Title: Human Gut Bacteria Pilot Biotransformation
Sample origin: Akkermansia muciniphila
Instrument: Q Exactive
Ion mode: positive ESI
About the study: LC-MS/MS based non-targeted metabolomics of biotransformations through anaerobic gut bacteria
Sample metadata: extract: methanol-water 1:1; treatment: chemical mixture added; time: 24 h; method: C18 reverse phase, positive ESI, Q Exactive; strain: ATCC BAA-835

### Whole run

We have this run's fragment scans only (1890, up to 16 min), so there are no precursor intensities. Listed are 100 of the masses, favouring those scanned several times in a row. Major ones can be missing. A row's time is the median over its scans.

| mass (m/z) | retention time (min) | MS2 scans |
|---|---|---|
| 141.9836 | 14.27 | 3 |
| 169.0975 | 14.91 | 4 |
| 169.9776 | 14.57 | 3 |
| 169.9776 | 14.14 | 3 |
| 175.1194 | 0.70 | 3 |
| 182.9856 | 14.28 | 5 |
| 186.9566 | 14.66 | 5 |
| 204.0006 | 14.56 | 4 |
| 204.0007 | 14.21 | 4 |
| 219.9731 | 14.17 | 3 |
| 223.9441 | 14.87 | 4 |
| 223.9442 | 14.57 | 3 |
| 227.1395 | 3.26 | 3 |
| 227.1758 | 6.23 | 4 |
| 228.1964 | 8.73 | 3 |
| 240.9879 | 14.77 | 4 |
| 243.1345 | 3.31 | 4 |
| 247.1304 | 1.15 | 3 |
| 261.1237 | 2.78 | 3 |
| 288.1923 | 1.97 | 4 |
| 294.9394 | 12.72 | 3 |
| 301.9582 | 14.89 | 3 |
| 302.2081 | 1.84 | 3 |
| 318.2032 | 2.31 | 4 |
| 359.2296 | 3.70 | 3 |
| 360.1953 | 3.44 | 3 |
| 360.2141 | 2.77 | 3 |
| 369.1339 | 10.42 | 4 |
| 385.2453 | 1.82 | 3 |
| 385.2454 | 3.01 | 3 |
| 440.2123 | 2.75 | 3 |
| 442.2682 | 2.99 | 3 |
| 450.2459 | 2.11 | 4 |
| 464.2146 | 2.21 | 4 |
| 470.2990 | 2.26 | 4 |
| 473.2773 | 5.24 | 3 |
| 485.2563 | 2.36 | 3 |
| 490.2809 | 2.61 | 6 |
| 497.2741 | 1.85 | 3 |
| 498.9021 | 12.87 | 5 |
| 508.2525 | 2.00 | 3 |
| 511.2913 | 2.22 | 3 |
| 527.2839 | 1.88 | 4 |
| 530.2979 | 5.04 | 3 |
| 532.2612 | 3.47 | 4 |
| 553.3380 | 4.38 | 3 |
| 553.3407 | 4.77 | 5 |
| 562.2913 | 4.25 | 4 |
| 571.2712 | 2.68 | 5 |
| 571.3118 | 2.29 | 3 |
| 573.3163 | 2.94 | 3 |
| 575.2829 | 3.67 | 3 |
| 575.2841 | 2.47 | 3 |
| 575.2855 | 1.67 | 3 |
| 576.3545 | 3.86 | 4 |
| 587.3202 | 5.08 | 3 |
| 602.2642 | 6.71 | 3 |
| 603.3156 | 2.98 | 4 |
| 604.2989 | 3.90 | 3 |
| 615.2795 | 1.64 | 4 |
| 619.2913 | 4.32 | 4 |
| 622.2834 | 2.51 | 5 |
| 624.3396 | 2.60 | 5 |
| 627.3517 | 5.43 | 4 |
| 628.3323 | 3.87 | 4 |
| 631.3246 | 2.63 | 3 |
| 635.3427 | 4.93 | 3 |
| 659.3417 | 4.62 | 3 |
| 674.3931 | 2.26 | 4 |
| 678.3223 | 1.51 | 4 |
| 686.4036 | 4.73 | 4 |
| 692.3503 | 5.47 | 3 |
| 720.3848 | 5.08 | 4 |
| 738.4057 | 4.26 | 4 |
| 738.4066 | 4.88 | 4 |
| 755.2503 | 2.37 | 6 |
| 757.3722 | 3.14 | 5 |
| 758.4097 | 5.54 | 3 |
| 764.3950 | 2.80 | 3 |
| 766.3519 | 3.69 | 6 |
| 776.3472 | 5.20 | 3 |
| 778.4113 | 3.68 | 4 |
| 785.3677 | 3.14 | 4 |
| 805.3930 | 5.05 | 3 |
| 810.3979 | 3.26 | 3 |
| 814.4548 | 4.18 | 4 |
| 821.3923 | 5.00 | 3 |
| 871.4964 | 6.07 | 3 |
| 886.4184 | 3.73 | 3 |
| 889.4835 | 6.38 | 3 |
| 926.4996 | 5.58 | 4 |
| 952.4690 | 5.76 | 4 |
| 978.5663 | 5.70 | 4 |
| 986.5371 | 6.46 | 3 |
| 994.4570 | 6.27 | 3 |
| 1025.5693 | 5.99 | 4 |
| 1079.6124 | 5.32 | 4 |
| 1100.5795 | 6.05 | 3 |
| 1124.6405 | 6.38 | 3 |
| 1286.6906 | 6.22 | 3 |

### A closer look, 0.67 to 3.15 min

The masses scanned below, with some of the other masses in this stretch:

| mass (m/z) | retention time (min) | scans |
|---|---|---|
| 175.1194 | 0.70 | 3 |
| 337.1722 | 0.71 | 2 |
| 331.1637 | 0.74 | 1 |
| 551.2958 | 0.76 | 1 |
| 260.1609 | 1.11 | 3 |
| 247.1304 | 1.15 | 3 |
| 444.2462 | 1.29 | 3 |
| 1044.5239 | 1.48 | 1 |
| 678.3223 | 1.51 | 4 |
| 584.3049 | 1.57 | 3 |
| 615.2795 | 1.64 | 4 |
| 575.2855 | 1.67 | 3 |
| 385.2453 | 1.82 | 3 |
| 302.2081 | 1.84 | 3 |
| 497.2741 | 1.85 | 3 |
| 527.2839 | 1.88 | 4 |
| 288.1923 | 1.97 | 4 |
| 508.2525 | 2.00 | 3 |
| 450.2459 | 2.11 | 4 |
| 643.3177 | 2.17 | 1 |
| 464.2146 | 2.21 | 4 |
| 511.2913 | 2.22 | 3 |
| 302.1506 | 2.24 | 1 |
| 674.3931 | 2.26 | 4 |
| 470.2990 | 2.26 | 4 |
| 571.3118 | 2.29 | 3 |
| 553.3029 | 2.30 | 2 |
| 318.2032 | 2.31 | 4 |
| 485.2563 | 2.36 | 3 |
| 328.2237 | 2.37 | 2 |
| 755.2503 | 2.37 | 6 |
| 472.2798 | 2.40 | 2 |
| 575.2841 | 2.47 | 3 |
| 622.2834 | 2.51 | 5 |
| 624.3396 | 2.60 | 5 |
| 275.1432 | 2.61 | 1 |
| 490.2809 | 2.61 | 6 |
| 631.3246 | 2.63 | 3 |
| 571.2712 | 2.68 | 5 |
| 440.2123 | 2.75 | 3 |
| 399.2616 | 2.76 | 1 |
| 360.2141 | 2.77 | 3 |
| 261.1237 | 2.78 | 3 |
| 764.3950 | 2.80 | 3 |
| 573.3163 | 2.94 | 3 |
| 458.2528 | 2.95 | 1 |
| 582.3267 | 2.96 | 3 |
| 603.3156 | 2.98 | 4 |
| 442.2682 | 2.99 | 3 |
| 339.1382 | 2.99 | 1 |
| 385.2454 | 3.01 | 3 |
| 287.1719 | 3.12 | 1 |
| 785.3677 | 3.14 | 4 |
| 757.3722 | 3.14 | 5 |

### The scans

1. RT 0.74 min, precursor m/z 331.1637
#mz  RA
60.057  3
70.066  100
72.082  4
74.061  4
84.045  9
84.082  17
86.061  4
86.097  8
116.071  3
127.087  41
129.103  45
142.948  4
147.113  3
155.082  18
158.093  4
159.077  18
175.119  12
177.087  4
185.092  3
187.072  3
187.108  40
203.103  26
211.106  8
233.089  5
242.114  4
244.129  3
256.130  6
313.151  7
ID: Small ions: 159.077 C6H11N2O3+, 155.082 C7H11N2O2+, 129.103 C6H13N2O+, 127.087 C6H11N2O+, 86.097 C5H12N+.

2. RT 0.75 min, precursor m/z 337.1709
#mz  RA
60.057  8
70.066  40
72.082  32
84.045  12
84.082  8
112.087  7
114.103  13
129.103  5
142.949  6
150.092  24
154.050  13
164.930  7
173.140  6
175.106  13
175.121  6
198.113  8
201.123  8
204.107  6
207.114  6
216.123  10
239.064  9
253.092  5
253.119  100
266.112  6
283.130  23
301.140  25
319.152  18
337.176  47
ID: Small ions: 173.140 C7H17N4O+, 150.092 C9H12NO+, 129.103 C6H13N2O+, 114.103 C5H12N3+, 112.087 C5H10N3+.

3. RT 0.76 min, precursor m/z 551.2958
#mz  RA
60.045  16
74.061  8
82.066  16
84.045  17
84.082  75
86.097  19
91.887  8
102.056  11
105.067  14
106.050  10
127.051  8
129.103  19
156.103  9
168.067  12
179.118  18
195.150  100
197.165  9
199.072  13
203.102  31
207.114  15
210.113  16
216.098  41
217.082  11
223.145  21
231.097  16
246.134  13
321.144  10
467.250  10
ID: Small ions: 129.103 C6H13N2O+, 106.050 C3H8NO3+, 86.097 C5H12N+, 84.045 C4H6NO+. Commonly read as 86.097 (leucine or isoleucine immonium), 84.045 (glutamate or glutamine fragment), though other structures fit.

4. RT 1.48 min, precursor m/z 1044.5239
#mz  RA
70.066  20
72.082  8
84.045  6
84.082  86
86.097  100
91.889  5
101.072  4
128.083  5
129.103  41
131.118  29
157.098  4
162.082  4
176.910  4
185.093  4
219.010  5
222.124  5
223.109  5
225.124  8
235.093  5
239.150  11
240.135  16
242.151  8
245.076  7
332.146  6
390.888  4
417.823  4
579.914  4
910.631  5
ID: Small ions: 131.118 C6H15N2O+, 129.103 C6H13N2O+.

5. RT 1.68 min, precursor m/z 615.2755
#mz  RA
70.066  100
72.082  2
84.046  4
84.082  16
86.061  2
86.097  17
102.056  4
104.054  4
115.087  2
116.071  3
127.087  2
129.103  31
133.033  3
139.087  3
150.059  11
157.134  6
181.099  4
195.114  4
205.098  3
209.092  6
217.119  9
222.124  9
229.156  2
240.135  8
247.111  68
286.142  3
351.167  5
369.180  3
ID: Tentative composition C27H40N6NaO9+. This ion alone may not settle the call. Confidence 0.90.
Fragment ions: m/z 240.135 C11H18N3O3+; m/z 222.124 C11H16N3O2+; m/z 209.092 C10H13N2O3+; m/z 195.114 C10H15N2O2+; m/z 157.134 C8H17N2O+; m/z 129.103 C6H13N2O+; m/z 86.097 C5H12N+; m/z 84.082 C5H10N+; m/z 70.066 C4H8N+

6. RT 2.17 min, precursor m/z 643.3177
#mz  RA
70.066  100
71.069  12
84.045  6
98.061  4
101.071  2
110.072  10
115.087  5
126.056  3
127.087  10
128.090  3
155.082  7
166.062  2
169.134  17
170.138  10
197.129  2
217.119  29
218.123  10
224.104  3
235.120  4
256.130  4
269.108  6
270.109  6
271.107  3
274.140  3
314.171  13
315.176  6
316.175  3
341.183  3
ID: Small ions: 169.134 C9H17N2O+, 155.082 C7H11N2O2+, 127.087 C6H11N2O+, 110.072 C5H8N3+, 84.045 C4H6NO+.

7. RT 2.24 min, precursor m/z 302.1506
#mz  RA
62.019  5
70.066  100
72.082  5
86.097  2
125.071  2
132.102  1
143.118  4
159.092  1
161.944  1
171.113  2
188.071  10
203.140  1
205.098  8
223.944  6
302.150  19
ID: [M+H]+ of C16H19N3O3; probably prolyltryptophan, O=C(O)C(Cc1c[nH]c2ccccc12)NC(=O)C1CCCN1 or a near isomer. Confidence 0.70.
Fragment ions: m/z 302.150 C16H20N3O3+ precursor; m/z 205.098 C11H13N2O2+ loss of C5H7NO; m/z 188.071 C11H10NO2+ loss of C5H10N2O; m/z 72.082 C4H10N+; m/z 70.066 C4H8N+

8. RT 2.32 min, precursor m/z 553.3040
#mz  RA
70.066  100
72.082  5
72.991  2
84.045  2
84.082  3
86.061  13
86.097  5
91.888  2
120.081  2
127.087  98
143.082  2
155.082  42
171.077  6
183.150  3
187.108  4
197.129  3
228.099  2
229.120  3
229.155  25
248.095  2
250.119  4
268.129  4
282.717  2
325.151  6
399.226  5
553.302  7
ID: Small ions: 171.077 C7H11N2O3+, 155.082 C7H11N2O2+, 127.087 C6H11N2O+.

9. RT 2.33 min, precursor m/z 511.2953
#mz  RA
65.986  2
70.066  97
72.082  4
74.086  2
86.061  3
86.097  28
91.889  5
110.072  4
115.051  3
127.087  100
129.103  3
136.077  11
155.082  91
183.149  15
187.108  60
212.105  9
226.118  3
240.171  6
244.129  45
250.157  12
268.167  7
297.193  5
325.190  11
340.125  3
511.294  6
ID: Small ions: 155.082 C7H11N2O2+, 127.087 C6H11N2O+.

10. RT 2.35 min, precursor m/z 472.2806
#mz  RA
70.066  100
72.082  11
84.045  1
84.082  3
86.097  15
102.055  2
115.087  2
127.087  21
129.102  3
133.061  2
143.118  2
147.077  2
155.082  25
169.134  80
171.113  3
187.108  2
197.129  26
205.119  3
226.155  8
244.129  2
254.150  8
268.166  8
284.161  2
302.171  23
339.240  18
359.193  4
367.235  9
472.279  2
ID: Small ions: 169.134 C9H17N2O+, 155.082 C7H11N2O2+, 127.087 C6H11N2O+, 86.097 C5H12N+. Commonly read as 86.097 (leucine or isoleucine immonium), though other structures fit.

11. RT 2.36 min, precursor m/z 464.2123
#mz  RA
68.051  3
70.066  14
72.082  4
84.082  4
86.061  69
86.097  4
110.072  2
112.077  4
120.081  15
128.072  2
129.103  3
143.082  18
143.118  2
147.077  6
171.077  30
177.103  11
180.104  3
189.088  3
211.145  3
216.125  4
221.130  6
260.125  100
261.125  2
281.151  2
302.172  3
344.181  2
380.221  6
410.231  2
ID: Small ions: 171.077 C7H11N2O3+, 147.077 C5H11N2O3+, 143.082 C6H11N2O2+, 120.081 C8H10N+, 86.061 C4H8NO+.

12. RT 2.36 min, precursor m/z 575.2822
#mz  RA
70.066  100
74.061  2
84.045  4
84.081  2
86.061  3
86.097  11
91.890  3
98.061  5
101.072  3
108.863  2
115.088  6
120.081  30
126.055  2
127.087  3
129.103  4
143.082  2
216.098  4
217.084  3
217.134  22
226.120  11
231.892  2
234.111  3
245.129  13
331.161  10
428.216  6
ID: [M+H]+ of C27H38N6O8; probably NC(=O)CCC(NC(=O)C1CCCN1C(=O)C1CCCN1C(=O)C(N)Cc1ccccc1)C(=O)NC(CO)C(=O)O or a near isomer. Confidence 0.73. Likely class: Polypeptides.
Fragment ions: m/z 428.216 C18H30N5O7+ loss of C9H9NO; m/z 245.129 C14H17N2O2+; m/z 226.120 C10H16N3O3+; m/z 217.134 C13H17N2O+; m/z 216.098 C8H14N3O4+; m/z 129.103 C6H13N2O+; m/z 120.081 C8H10N+; m/z 115.088 C5H11N2O+; m/z 98.061 C5H8NO+; m/z 86.097 C5H12N+; m/z 70.066 C4H8N+

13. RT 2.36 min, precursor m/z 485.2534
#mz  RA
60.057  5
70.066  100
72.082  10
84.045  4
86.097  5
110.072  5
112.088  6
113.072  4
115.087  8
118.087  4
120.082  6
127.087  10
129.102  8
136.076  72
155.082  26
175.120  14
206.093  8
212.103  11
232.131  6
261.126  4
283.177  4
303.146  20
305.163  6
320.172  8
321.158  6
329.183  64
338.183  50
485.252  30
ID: Tentative composition C24H33N6O5+. Confidence 0.68.
Candidates for C24H32N6O5 [M+H]+, with the chance of each: Tyr-Arg-Phe, NC(N)=NCCCC(NC(=O)C(N)Cc1ccc(O)cc1)C(=O)NC(Cc1ccccc1)C(=O)O, p=0.41; not listed, p=0.59
Fragment ions: m/z 485.252 C24H33N6O5+ precursor; m/z 338.183 C15H24N5O4+ loss of C9H9NO; m/z 329.183 C14H25N4O5+ loss of C10H8N2; m/z 320.172 C15H22N5O3+ loss of C9H11NO2; m/z 305.163 C15H21N4O3+ loss of C9H12N2O2; m/z 303.146 C15H19N4O3+ loss of C9H14N2O2; m/z 212.103 C9H14N3O3+; m/z 206.093 C10H12N3O2+; m/z 175.120 C6H15N4O2+; m/z 155.082 C7H11N2O2+; m/z 136.076 C8H10NO+; m/z 129.102 C6H13N2O+; m/z 127.087 C6H11N2O+; m/z 120.082 C8H10N+; m/z 118.087 C5H12NO2+; m/z 115.087 C5H11N2O+; m/z 113.072 C5H9N2O+; m/z 112.088 C5H10N3+; m/z 110.072 C5H8N3+; m/z 86.097 C5H12N+; m/z 84.045 C4H6NO+; m/z 72.082 C4H10N+; m/z 70.066 C4H8N+

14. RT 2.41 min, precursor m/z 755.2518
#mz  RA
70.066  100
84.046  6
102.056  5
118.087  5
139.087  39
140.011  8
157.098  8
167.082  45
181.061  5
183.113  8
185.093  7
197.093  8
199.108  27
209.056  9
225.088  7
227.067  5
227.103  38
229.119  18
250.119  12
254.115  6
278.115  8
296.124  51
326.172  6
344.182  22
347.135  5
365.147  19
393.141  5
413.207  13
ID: Tentative composition C27H44N6O17P+. Confidence 0.53.
Fragment ions: m/z 344.182 C15H26N3O6+; m/z 326.172 C15H24N3O5+; m/z 296.124 C13H18N3O5+; m/z 278.115 C13H16N3O4+; m/z 254.115 C9H21NO5P+; m/z 250.119 C12H16N3O3+; m/z 227.067 C9H11N2O5+; m/z 197.093 C9H13N2O3+; m/z 185.093 C8H13N2O3+; m/z 183.113 C9H15N2O2+; m/z 181.061 C8H9N2O3+; m/z 157.098 C7H13N2O2+; m/z 140.011 C2H7NO4P+; m/z 139.087 C7H11N2O+; m/z 118.087 C5H12NO2+; m/z 102.056 C4H8NO2+; m/z 84.046 C4H6NO+; m/z 70.066 C4H8N+

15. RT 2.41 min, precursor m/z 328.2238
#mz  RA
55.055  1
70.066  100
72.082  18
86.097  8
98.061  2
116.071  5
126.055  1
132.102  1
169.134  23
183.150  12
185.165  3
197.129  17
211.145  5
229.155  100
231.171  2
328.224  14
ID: Tentatively Diprotin B, CC(C)CC(NC(=O)C1CCCN1C(=O)C(N)C(C)C)C(=O)O or a related isomer (C16H29N3O4, [M+H]+). Confidence 0.52. Likely class: Carboxylic acids and derivatives.
Candidates for C16H29N3O4 [M+H]+, with the chance of each: Diprotin B, CC(C)CC(NC(=O)C1CCCN1C(=O)C(N)C(C)C)C(=O)O, p=0.30; CCC(C)C(NC(=O)C1CCCN1C(=O)C(N)C(C)C)C(=O)O, p=0.11; not listed, p=0.59
Fragment ions: m/z 328.224 C16H30N3O4+ precursor; m/z 229.155 C11H21N2O3+ loss of C5H9NO; m/z 211.145 C11H19N2O2+ loss of C5H11NO2; m/z 197.129 C10H17N2O2+ loss of C6H13NO2; m/z 183.150 C10H19N2O+ loss of C6H11NO3; m/z 169.134 C9H17N2O+ loss of C7H13NO3; m/z 116.071 C5H10NO2+; m/z 86.097 C5H12N+; m/z 72.082 C4H10N+; m/z 70.066 C4H8N+

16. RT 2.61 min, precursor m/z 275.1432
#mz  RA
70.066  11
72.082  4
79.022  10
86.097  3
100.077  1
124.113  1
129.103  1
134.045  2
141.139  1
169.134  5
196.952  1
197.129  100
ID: Tentative composition C12H23N2O3S+. This spectrum alone may not be enough to confirm it. Confidence 0.69.
Candidates for C12H22N2O3S [M+H]+, with the chance of each: CCCCCCC1NC(C(=O)NCC(=O)O)CS1 (in silico), p=0.12; not listed, p=0.88
Fragment ions: m/z 197.129 C10H17N2O2+ loss of C2H6OS; m/z 169.134 C9H17N2O+ loss of C3H6O2S; m/z 79.022 C2H7OS+ loss of C10H16N2O2; m/z 70.066 C4H8N+

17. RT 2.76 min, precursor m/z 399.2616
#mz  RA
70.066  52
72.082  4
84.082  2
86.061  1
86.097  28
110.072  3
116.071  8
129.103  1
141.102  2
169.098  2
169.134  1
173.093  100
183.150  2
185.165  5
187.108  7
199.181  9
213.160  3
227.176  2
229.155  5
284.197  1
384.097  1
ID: Likely formula C19H34N4O5 ([M+H]+, ion C19H35N4O5+). Confidence 0.82.
Fragment ions: m/z 229.155 C11H21N2O3+ loss of C8H14N2O2; m/z 199.181 C11H23N2O+; m/z 187.108 C8H15N2O3+; m/z 185.165 C10H21N2O+; m/z 173.093 C7H13N2O3+; m/z 116.071 C5H10NO2+; m/z 86.097 C5H12N+; m/z 72.082 C4H10N+; m/z 70.066 C4H8N+

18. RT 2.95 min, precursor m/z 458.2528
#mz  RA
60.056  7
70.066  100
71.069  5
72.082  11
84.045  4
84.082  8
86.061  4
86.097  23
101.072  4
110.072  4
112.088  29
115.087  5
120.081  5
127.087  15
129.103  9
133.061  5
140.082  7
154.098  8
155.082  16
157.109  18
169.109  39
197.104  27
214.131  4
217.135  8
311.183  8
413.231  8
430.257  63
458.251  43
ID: Tentative composition C22H32N7O4+. Confidence 0.80. Likely class: Carboxylic acids and derivatives.
Candidates for C22H31N7O4 [M+H]+, with the chance of each: N=C(N)NCCCC1NC(=O)CNC(=O)C2CCCN2C(=O)C(Cc2ccccc2)NC1=O (in silico), p=0.08; N=C(N)NCCCC1NC(=O)C(Cc2ccccc2)NC(=O)C2CCCN2C(=O)CNC1=O (in silico), p=0.04; not listed, p=0.88
Fragment ions: m/z 458.251 C22H32N7O4+ precursor; m/z 430.257 C21H32N7O3+ loss of CO; m/z 413.231 C21H29N6O3+ loss of CH3NO; m/z 311.183 C13H23N6O3+ loss of C9H9NO; m/z 217.135 C13H17N2O+; m/z 214.131 C8H16N5O2+; m/z 197.104 C8H13N4O2+; m/z 169.109 C7H13N4O+; m/z 157.109 C6H13N4O+; m/z 155.082 C7H11N2O2+; m/z 154.098 C7H12N3O+; m/z 140.082 C6H10N3O+; m/z 133.061 C4H9N2O3+; m/z 129.103 C6H13N2O+; m/z 127.087 C6H11N2O+; m/z 120.081 C8H10N+; m/z 115.087 C5H11N2O+; m/z 112.088 C5H10N3+; m/z 86.097 C5H12N+; m/z 84.082 C5H10N+; m/z 84.045 C4H6NO+; m/z 72.082 C4H10N+; m/z 70.066 C4H8N+

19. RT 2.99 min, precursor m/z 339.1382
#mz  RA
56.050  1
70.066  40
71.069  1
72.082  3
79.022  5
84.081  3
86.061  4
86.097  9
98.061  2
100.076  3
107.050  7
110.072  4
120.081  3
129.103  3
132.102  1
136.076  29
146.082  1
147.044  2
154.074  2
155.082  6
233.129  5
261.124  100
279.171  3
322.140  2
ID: Small ions: 155.082 C7H11N2O2+, 136.076 C8H10NO+, 107.050 C7H7O+. Commonly read as 136.076 (tyrosine immonium), though other structures fit.

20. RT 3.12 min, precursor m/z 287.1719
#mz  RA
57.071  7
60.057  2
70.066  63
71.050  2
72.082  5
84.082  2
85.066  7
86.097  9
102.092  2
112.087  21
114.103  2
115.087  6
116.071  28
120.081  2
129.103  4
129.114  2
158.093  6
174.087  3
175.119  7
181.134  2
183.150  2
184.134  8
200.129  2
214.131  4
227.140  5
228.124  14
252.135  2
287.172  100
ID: Likely formula C12H22N4O4 ([M+H]+, ion C12H23N4O4+). Confidence 0.96.
Fragment ions: m/z 287.172 C12H23N4O4+ precursor; m/z 228.124 C11H18NO4+ loss of CH5N3; m/z 227.140 C11H19N2O3+ loss of CH4N2O; m/z 184.134 C10H18NO2+ loss of C2H5N3O2; m/z 175.119 C6H15N4O2+ loss of C6H8O2; m/z 174.087 C6H12N3O3+ loss of C6H11NO; m/z 158.093 C6H12N3O2+ loss of C6H11NO2; m/z 129.103 C6H13N2O+ loss of C6H10N2O3; m/z 116.071 C5H10NO2+ loss of C7H13N3O2; m/z 115.087 C5H11N2O+ loss of C7H12N2O3; m/z 112.087 C5H10N3+ loss of C7H13NO4; m/z 86.097 C5H12N+; m/z 85.066 C5H9O+; m/z 72.082 C4H10N+; m/z 70.066 C4H8N+; m/z 57.071 C4H9+

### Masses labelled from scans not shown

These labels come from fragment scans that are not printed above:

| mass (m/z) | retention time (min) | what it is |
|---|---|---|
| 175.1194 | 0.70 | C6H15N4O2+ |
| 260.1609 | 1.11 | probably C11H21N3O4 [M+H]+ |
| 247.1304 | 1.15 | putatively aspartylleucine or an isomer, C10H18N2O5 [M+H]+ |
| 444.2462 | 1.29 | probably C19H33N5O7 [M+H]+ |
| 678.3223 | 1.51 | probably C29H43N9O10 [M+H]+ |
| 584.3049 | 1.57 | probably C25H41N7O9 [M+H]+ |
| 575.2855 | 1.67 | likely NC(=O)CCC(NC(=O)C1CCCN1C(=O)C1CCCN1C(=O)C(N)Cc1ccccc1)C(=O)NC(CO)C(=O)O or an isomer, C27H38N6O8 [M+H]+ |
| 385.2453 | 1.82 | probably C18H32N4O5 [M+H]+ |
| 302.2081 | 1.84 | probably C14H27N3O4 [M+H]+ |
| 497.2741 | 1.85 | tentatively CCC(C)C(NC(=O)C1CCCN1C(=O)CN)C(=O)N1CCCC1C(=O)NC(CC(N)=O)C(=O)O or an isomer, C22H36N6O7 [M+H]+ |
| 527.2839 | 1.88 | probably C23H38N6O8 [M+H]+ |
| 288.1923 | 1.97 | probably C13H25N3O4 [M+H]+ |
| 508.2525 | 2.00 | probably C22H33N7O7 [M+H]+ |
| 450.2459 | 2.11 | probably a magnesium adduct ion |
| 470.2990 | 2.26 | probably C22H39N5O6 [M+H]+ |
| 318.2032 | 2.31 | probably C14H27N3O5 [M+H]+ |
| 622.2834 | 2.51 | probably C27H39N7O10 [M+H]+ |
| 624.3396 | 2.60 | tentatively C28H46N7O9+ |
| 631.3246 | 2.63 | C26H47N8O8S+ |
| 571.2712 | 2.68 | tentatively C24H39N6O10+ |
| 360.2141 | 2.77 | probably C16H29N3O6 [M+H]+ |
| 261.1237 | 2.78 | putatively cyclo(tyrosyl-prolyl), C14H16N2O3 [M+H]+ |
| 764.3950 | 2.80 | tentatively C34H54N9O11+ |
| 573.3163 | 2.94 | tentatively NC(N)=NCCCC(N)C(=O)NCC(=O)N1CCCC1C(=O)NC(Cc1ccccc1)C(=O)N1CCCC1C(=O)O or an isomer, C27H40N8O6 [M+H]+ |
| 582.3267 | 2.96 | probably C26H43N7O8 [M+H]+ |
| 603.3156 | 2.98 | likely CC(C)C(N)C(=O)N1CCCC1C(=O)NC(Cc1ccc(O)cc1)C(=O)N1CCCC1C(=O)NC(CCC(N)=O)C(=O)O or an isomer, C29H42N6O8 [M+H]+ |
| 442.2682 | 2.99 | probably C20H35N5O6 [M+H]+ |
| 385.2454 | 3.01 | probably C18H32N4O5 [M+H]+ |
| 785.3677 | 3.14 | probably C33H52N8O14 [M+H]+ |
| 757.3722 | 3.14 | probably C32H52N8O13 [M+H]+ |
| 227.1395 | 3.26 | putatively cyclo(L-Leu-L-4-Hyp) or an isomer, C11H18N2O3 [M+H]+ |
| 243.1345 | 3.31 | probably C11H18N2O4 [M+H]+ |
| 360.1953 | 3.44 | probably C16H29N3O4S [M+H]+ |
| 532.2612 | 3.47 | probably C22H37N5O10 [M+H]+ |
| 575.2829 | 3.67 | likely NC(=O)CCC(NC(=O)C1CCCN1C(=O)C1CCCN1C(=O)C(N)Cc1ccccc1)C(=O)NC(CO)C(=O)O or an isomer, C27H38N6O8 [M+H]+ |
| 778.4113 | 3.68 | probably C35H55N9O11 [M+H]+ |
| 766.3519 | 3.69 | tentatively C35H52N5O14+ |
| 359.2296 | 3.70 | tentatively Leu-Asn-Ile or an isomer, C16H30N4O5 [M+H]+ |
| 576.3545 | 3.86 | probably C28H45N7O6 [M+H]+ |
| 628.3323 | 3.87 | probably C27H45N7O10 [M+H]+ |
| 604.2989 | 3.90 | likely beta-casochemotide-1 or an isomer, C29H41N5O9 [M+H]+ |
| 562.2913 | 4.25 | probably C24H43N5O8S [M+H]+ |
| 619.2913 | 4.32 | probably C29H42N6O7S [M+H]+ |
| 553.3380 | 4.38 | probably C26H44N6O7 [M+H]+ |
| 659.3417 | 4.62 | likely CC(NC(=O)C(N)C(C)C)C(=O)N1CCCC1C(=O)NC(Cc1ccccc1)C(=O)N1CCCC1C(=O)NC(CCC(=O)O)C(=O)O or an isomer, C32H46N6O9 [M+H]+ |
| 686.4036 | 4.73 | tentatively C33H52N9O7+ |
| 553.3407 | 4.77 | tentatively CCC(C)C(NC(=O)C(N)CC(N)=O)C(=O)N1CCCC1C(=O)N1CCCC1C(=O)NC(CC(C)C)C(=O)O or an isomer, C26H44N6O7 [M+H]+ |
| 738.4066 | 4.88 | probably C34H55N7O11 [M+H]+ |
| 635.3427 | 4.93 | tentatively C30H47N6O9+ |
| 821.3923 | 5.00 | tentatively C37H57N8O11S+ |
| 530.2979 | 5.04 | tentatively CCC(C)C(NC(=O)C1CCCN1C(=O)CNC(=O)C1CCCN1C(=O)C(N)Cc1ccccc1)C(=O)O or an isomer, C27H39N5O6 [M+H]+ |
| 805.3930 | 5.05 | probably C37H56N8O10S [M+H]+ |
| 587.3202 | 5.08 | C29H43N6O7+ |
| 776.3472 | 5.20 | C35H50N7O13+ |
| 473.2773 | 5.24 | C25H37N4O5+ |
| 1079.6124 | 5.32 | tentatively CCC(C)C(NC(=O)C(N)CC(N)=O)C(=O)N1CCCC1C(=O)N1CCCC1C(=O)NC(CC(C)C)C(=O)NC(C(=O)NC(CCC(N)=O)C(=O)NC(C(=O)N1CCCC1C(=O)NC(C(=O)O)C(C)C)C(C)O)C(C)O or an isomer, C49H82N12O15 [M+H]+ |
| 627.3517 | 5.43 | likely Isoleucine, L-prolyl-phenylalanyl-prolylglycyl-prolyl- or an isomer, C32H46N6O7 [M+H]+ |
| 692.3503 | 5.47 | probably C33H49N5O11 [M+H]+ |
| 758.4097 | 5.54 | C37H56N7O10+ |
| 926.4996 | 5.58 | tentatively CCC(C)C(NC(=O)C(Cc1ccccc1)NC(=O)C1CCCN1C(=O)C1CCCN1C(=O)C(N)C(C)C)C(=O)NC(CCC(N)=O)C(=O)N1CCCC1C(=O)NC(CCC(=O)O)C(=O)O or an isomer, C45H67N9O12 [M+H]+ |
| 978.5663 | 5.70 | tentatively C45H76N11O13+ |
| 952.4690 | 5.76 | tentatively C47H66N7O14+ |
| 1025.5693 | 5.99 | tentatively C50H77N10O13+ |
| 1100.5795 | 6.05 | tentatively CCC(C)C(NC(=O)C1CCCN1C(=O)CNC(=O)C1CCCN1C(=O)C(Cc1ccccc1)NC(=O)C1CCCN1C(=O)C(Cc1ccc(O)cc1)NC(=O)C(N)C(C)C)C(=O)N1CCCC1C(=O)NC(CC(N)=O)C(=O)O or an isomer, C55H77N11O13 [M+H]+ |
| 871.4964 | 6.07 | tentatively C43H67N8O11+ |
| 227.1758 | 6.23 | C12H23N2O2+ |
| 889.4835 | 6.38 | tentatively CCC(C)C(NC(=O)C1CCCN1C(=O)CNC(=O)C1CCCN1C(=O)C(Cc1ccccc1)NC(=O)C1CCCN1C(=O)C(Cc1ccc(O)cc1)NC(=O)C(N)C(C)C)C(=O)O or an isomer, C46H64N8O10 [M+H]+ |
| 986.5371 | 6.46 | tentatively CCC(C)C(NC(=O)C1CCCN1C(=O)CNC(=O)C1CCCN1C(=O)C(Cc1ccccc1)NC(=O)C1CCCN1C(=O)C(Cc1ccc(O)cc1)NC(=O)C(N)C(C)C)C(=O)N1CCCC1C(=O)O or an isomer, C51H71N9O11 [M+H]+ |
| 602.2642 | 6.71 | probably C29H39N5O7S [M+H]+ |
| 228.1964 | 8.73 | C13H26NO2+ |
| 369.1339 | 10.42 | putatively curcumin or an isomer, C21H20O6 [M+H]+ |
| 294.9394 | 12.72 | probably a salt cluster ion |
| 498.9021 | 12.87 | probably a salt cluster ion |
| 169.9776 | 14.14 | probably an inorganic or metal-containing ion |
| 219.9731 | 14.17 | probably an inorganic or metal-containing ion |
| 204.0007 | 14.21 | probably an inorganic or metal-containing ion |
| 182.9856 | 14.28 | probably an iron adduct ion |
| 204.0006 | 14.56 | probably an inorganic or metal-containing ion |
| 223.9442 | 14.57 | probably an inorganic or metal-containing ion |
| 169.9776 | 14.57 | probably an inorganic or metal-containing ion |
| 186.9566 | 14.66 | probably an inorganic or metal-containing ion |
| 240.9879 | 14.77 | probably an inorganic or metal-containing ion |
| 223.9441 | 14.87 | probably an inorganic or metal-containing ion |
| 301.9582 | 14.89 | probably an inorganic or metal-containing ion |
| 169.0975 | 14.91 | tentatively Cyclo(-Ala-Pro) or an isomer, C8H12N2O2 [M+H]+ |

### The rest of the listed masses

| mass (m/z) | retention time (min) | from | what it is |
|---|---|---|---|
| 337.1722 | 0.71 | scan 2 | no label |
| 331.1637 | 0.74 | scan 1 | no label |
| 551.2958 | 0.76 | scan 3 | no label |
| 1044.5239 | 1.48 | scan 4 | no label |
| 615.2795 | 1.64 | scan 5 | tentatively C27H40N6NaO9+ |
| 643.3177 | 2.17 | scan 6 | no label |
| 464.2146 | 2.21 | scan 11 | no label |
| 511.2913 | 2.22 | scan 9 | no label |
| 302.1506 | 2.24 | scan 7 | likely prolyltryptophan or an isomer, C16H19N3O3 [M+H]+ |
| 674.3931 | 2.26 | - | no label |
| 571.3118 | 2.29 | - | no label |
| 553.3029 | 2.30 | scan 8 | no label |
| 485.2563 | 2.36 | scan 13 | tentatively C24H33N6O5+ |
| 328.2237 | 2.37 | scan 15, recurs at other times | tentatively Diprotin B or an isomer, C16H29N3O4 [M+H]+ (perhaps background, or a peak's tail) |
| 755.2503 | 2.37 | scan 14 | tentatively C27H44N6O17P+ |
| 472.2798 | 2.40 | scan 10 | no label |
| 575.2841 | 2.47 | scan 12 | likely NC(=O)CCC(NC(=O)C1CCCN1C(=O)C1CCCN1C(=O)C(N)Cc1ccccc1)C(=O)NC(CO)C(=O)O or an isomer, C27H38N6O8 [M+H]+ |
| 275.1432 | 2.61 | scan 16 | tentatively C12H23N2O3S+ |
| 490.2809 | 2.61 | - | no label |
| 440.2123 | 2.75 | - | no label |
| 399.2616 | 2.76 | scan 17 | probably C19H34N4O5 [M+H]+ |
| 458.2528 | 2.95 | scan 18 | tentatively C22H32N7O4+ |
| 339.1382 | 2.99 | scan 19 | no label |
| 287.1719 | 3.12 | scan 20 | probably C12H22N4O4 [M+H]+ |
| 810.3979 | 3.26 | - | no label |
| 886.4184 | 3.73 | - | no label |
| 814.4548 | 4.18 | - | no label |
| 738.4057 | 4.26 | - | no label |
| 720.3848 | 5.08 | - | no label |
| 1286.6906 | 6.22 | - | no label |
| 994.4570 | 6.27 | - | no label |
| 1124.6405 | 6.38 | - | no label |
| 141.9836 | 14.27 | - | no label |